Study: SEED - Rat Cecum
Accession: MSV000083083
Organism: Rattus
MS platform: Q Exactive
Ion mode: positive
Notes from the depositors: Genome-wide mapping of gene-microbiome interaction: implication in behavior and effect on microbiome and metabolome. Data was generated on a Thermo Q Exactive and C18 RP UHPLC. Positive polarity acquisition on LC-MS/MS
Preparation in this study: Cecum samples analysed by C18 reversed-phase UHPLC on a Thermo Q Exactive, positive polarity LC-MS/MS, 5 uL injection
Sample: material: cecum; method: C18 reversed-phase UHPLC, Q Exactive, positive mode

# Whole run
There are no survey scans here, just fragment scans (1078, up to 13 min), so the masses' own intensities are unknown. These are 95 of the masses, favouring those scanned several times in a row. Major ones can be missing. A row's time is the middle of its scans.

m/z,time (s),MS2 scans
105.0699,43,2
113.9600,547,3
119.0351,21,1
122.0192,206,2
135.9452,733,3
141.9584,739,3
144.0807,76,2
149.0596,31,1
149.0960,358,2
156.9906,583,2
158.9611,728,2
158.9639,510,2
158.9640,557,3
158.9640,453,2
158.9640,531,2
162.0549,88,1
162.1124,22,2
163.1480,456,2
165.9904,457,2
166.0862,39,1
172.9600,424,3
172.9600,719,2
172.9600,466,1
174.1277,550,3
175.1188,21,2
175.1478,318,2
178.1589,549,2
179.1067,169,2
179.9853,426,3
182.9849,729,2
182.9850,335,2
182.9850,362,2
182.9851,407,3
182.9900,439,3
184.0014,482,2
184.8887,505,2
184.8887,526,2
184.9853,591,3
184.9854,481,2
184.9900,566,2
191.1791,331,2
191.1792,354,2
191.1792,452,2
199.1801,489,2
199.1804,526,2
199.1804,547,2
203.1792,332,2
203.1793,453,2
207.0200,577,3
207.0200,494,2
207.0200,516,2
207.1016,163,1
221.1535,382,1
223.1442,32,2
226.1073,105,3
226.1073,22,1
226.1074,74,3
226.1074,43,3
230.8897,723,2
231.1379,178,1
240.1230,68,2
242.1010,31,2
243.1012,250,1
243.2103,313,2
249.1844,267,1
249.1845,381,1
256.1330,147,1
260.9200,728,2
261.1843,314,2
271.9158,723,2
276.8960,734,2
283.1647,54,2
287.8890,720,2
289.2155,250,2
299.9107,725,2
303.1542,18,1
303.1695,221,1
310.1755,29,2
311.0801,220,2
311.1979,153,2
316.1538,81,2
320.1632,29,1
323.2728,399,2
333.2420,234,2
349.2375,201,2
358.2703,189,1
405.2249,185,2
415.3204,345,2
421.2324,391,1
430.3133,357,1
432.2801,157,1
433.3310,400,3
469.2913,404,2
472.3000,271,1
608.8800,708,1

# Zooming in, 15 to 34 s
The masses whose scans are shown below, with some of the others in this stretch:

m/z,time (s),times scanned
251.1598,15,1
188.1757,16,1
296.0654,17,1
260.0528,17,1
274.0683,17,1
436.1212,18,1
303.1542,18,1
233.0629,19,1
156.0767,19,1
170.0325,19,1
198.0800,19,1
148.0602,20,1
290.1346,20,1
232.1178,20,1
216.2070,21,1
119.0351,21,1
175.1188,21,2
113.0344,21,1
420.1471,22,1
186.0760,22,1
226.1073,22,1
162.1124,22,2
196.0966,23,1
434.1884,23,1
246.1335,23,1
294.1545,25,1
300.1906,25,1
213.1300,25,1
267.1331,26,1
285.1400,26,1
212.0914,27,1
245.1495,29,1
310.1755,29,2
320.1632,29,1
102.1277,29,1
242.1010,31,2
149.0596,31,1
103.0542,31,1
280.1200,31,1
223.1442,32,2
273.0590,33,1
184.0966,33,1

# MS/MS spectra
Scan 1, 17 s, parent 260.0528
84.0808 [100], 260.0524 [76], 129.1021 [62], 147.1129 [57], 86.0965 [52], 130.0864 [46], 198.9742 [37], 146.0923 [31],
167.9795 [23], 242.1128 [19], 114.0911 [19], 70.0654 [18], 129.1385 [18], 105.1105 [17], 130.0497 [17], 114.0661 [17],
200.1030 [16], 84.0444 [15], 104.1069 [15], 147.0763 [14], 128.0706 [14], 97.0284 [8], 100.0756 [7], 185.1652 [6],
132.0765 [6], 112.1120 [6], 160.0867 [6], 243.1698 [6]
Best ion formula, uncertain: C11H11NNaO5+. This ion alone may not settle the call.

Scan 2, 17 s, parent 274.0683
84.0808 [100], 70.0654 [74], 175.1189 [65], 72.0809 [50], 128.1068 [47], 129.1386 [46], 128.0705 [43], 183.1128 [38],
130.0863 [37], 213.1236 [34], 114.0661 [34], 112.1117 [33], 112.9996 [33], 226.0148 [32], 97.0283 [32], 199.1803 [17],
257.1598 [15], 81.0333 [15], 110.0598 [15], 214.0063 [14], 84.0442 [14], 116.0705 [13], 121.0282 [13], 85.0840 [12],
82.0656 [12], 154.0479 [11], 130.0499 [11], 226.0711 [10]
Fragments with one fitting formula: 130.0863 C6H12NO2+, 130.0499 C5H8NO3+, 128.0705 C6H10NO2+, 116.0705 C5H10NO2+, 114.0661 C4H8N3O+, 110.0598 C6H8NO+, 97.0283 C5H5O2+, 84.0808 C5H10N+, 84.0442 C4H6NO+, 82.0656 C5H8N+, 81.0333 C5H5O+, 72.0809 C4H10N+, 70.0654 C4H8N+. Possible markers: 84.0808 (lysine or pipecolate immonium), 70.0654 (proline immonium). No formula scored well. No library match.

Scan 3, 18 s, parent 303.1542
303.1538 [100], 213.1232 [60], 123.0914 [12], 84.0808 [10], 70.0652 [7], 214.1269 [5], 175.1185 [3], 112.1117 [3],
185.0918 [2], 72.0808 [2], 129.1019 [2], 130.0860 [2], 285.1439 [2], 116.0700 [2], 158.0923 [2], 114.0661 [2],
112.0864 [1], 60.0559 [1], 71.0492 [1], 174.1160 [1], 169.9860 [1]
Best ion formula, uncertain: C13H23N2O6+. This ion alone may not settle the call.
Peak assignments: 303.1538: C13H23N2O6+ precursor; 213.1232: C10H17N2O3+ (loss of C3H6O3); 123.0914: C7H11N2+; 112.1117: C7H14N+; 84.0808: C5H10N+; 70.0652: C4H8N+

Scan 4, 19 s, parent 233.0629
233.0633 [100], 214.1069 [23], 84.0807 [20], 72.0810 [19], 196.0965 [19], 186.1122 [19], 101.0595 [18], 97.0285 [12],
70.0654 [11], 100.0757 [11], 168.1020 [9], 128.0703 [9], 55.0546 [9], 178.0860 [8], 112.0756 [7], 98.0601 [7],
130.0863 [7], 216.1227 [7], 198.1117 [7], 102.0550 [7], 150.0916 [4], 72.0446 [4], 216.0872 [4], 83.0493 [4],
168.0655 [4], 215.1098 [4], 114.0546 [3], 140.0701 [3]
Fragments with one fitting formula: 168.0655 C8H10NO3+, 128.0703 C6H10NO2+, 114.0546 C5H8NO2+, 112.0756 C6H10NO+, 102.0550 C4H8NO2+, 101.0595 C5H9O2+, 98.0601 C5H8NO+, 97.0285 C5H5O2+, 83.0493 C5H7O+, 72.0446 C3H6NO+, 70.0654 C4H8N+, 55.0546 C4H7+. Possible markers: 70.0654 (proline immonium). No formula scored well. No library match.

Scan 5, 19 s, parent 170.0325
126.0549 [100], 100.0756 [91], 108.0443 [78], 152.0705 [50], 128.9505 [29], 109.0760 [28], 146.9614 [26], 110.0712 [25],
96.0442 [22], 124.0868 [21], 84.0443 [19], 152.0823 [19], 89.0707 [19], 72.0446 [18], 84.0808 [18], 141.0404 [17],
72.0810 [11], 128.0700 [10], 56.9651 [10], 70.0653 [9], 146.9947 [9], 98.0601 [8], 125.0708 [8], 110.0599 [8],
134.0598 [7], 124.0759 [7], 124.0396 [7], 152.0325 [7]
Reads as inorganic or metal-containing ion. This scan alone may not settle the call.

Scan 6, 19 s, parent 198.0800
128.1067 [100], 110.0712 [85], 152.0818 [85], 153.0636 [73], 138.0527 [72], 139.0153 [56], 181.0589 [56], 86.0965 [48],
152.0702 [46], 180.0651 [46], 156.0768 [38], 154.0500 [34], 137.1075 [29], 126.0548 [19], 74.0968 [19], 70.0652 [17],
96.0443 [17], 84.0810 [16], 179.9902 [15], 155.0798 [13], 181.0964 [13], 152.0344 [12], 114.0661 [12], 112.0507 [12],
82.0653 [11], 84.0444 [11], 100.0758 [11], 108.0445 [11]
Fragments with one fitting formula: 137.1075 C8H13N2+, 110.0712 C5H8N3+, 86.0965 C5H12N+, 84.0810 C5H10N+, 82.0653 C5H8N+, 74.0968 C4H12N+, 70.0652 C4H8N+. Possible markers: 110.0712 (histidine immonium), 86.0965 (leucine or isoleucine immonium), 84.0810 (lysine or pipecolate immonium). No formula scored well. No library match.

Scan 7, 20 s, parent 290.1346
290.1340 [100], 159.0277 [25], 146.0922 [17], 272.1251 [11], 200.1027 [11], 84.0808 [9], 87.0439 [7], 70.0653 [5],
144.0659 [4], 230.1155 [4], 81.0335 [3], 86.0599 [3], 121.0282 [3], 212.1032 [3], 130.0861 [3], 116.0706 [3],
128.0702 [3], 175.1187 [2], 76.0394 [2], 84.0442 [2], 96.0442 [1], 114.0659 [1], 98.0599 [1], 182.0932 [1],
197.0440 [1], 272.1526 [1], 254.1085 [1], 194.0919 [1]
Best ion formula, uncertain: C11H20N3O6+. This scan alone may not settle the call.
Peak assignments: 290.1340: C11H20N3O6+ precursor; 272.1251: C11H18N3O5+ (loss of H2O); 212.1032: C9H14N3O3+ (loss of C2H6O3); 200.1027: C8H14N3O3+ (loss of C3H6O3); 197.0440: C9H9O5+; 194.0919: C9H12N3O2+; 182.0932: C8H12N3O2+; 146.0922: C5H12N3O2+; 144.0659: C6H10NO3+; 130.0861: C6H12NO2+; 128.0702: C6H10NO2+; 121.0282: C7H5O2+; 116.0706: C5H10NO2+; 114.0659: C4H8N3O+; 98.0599: C5H8NO+; 96.0442: C5H6NO+; 87.0439: C4H7O2+; 86.0599: C4H8NO+; 84.0808: C5H10N+; 84.0442: C4H6NO+; 81.0335: C5H5O+; 76.0394: C2H6NO2+; 70.0653: C4H8N+

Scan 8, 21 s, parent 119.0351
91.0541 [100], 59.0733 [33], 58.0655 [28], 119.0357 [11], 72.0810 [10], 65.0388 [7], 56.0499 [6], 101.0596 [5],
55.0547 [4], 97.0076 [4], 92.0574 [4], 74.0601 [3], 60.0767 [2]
The ion is C5H3N4+. This ion alone may not settle the call.

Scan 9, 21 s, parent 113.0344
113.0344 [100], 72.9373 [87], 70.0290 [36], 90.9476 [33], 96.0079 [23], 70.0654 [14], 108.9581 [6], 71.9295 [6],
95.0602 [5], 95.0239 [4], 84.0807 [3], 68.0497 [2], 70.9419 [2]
[M+H]+ of C4H4N2O2, probably Uracil, O=c1cc[nH]c(=O)[nH]1.

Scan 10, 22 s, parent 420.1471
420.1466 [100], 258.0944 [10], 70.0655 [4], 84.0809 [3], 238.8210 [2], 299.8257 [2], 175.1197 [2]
Best ion formula, uncertain: C15H27NNaO11+.
Peak assignments: 420.1466: C15H27NNaO11+ precursor; 258.0944: C9H17NNaO6+; 84.0809: C5H10N+; 70.0655: C4H8N+

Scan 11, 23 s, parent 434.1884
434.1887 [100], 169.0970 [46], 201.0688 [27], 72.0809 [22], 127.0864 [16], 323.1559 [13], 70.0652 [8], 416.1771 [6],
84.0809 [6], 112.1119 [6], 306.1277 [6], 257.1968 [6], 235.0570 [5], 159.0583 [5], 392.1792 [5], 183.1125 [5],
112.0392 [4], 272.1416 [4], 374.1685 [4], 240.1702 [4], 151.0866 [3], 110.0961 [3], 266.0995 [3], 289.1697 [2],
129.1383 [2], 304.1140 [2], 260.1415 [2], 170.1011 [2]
C17H32N5O4S2+; most likely C17H31N5O4S2 as [M+H]+. No structure assigned. Likely class: Carboxylic acids and derivatives.
Peak assignments: 434.1887: C17H32N5O4S2+ precursor; 416.1771: C17H30N5O3S2+ (loss of H2O); 392.1792: C15H30N5O3S2+ (loss of C2H2O); 374.1685: C15H28N5O2S2+ (loss of C2H4O2); 323.1559: C12H27N4O2S2+; 306.1277: C15H20N3O2S+; 289.1697: C12H25N4O2S+; 272.1416: C12H22N3O2S+; 266.0995: C9H20N3O2S2+; 257.1968: C12H25N4O2+; 240.1702: C12H22N3O2+; 183.1125: C9H15N2O2+; 169.0970: C8H13N2O2+; 159.0583: C6H11N2OS+; 151.0866: C8H11N2O+; 127.0864: C6H11N2O+; 112.1119: C7H14N+; 112.0392: C5H6NO2+; 110.0961: C7H12N+; 84.0809: C5H10N+; 72.0809: C4H10N+; 70.0652: C4H8N+

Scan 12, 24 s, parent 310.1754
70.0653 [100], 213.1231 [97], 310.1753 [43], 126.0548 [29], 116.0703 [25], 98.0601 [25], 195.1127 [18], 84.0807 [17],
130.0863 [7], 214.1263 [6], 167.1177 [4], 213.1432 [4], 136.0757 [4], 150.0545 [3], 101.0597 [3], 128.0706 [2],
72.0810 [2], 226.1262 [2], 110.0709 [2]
Likely Pro-Pro-Pro, O=C(O)C1CCCN1C(=O)C1CCCN1C(=O)C1CCCN1 or a close isomer (C15H23N3O4, [M+H]+). Likely class: Polypeptides.
Peak assignments: 310.1753: C15H24N3O4+ precursor; 213.1231: C10H17N2O3+ (loss of C5H7NO); 195.1127: C10H15N2O2+; 130.0863: C6H12NO2+; 126.0548: C6H8NO2+; 116.0703: C5H10NO2+; 98.0601: C5H8NO+; 84.0807: C5H10N+; 70.0653: C4H8N+

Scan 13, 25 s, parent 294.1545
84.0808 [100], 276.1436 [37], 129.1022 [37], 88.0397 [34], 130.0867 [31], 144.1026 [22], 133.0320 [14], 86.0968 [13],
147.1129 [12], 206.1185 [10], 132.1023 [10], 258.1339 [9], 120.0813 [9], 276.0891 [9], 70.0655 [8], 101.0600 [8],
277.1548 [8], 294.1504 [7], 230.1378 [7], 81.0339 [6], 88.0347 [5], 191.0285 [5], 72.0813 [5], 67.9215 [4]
C12H24NO7+; most likely C12H23NO7 as [M+H]+. No structure assigned. This scan alone may not settle the call.
Peak assignments: 276.1436: C12H22NO6+ (loss of H2O); 258.1339: C12H20NO5+ (loss of 2 H2O); 230.1378: C11H20NO4+ (loss of CH2O2 + H2O); 144.1026: C7H14NO2+; 132.1023: C6H14NO2+; 130.0867: C6H12NO2+; 120.0813: C8H10N+; 101.0600: C5H9O2+; 88.0397: C3H6NO2+; 86.0968: C5H12N+; 84.0808: C5H10N+; 81.0339: C5H5O+; 72.0813: C4H10N+; 70.0655: C4H8N+
Ranked candidates for C12H23NO7 [M+H]+: CC(C)CC(NC(C=O)C(O)C(O)C(O)CO)C(=O)O: 0.24; CC(C)CC(NCC(=O)C(O)C(O)C(O)CO)C(=O)O: 0.16; CC(C)CC(N)C(=O)OCC(=O)C(O)C(O)C(O)CO: 0.04; not listed: 0.56

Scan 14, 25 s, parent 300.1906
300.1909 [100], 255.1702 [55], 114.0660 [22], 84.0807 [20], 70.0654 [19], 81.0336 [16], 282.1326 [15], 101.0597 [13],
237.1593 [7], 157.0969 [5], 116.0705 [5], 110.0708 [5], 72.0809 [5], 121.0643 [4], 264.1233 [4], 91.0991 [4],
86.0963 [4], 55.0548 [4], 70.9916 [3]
Mass differences fit CH3NO to 255.1702. Fragments with one fitting formula: 157.0969 C7H13N2O2+, 116.0705 C5H10NO2+, 114.0660 C4H8N3O+, 110.0708 C5H8N3+, 101.0597 C5H9O2+, 86.0963 C5H12N+, 84.0807 C5H10N+, 81.0336 C5H5O+, 72.0809 C4H10N+, 70.0654 C4H8N+, 55.0548 C4H7+. Possible markers: 84.0807 (lysine or pipecolate immonium), 70.0654 (proline immonium). Ranked ion formulas (unconfirmed): C14H26N3O4+, score 0.22. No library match.

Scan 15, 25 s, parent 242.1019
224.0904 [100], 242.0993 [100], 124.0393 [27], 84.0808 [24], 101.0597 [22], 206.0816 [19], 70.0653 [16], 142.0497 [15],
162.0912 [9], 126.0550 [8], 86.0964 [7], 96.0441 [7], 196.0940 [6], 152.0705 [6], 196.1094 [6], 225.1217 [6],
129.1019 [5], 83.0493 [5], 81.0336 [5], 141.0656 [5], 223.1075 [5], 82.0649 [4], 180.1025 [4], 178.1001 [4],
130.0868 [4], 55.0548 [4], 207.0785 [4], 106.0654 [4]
Mass differences fit H2O to 224.0904, 2 H2O to 206.0816. Fragments with one fitting formula: 152.0705 C8H10NO2+, 142.0497 C6H8NO3+, 126.0550 C6H8NO2+, 124.0393 C6H6NO2+, 101.0597 C5H9O2+, 86.0964 C5H12N+, 84.0808 C5H10N+, 70.0653 C4H8N+. Possible markers: 84.0808 (lysine or pipecolate immonium), 70.0653 (proline immonium). No formula scored well. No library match.

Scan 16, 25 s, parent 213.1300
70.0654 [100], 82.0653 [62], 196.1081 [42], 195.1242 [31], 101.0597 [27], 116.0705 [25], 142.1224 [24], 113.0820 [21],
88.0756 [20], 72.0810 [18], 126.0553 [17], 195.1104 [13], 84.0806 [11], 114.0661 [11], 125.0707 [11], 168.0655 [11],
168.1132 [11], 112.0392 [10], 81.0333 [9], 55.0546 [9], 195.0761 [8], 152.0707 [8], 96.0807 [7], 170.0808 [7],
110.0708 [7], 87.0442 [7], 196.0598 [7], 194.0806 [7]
Fragments with one fitting formula: 84.0806 C5H10N+, 81.0333 C5H5O+, 55.0546 C4H7+. No formula scored well. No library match.

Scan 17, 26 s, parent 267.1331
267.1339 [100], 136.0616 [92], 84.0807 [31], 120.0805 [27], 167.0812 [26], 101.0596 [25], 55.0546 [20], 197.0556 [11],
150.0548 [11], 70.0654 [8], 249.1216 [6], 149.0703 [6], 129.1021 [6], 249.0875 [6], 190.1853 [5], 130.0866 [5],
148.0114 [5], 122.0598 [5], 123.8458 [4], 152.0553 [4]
Best ion formula, uncertain: C13H19N2O4+. This ion alone may not settle the call.
Peak assignments: 267.1339: C13H19N2O4+ precursor; 197.0556: C8H9N2O4+ (loss of C5H10); 167.0812: C8H11N2O2+; 150.0548: C8H8NO2+; 149.0703: C8H9N2O+; 130.0866: C6H12NO2+; 129.1021: C6H13N2O+; 122.0598: C7H8NO+; 120.0805: C8H10N+; 101.0596: C5H9O2+; 84.0807: C5H10N+; 70.0654: C4H8N+; 55.0546: C4H7+

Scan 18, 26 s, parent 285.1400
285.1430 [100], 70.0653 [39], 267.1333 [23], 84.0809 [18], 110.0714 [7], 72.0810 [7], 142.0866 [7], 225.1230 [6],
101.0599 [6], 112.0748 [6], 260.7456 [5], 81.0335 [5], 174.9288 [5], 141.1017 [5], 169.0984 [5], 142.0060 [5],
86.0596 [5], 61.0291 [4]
Fragments with one fitting formula: 142.0866 C7H12NO2+, 86.0596 C4H8NO+, 84.0809 C5H10N+, 81.0335 C5H5O+, 72.0810 C4H10N+, 70.0653 C4H8N+, 61.0291 C2H5O2+. Possible markers: 84.0809 (lysine or pipecolate immonium), 70.0653 (proline immonium). No formula scored well. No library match.

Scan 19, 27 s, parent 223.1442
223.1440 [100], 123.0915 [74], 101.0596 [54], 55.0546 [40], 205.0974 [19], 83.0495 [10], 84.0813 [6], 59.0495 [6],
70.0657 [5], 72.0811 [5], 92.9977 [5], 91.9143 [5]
Best ion formula, uncertain: C12H19N2O2+.
Peak assignments: 223.1440: C12H19N2O2+ precursor; 123.0915: C7H11N2+; 101.0596: C5H9O2+; 84.0813: C5H10N+; 83.0495: C5H7O+; 72.0811: C4H10N+; 70.0657: C4H8N+; 59.0495: C3H7O+; 55.0546: C4H7+

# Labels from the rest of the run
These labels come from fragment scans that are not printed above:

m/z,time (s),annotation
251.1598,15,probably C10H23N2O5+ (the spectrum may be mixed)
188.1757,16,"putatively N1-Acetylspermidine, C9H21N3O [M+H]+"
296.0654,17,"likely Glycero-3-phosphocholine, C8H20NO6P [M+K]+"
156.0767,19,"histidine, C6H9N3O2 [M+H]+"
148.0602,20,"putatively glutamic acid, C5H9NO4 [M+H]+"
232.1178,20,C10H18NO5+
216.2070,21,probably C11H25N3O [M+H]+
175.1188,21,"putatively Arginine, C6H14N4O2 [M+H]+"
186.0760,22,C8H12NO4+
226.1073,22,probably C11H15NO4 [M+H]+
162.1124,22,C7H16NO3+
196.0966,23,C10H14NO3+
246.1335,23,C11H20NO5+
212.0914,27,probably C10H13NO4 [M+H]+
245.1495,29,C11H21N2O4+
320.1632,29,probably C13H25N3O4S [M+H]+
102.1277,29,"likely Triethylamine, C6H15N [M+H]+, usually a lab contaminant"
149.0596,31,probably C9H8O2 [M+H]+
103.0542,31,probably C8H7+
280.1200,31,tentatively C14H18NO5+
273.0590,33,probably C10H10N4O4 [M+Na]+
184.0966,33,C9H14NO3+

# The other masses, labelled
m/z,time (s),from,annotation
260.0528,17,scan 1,tentatively C11H11NNaO5+
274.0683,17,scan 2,unassigned
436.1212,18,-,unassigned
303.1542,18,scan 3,tentatively C13H23N2O6+
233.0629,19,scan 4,unassigned
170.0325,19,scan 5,probably an inorganic or metal-containing ion
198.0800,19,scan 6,unassigned
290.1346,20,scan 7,tentatively C11H20N3O6+
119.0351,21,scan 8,probably C5H3N4+
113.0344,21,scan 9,"likely Uracil, C4H4N2O2 [M+H]+"
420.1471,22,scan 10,tentatively C15H27NNaO11+
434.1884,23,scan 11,probably C17H31N5O4S2 [M+H]+
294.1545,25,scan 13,probably C12H23NO7 [M+H]+
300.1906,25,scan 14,unassigned
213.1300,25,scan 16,unassigned
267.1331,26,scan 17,tentatively C13H19N2O4+
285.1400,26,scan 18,unassigned
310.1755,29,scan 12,"likely Pro-Pro-Pro or an isomer, C15H23N3O4 [M+H]+"
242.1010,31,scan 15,unassigned
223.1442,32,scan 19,tentatively C12H19N2O2+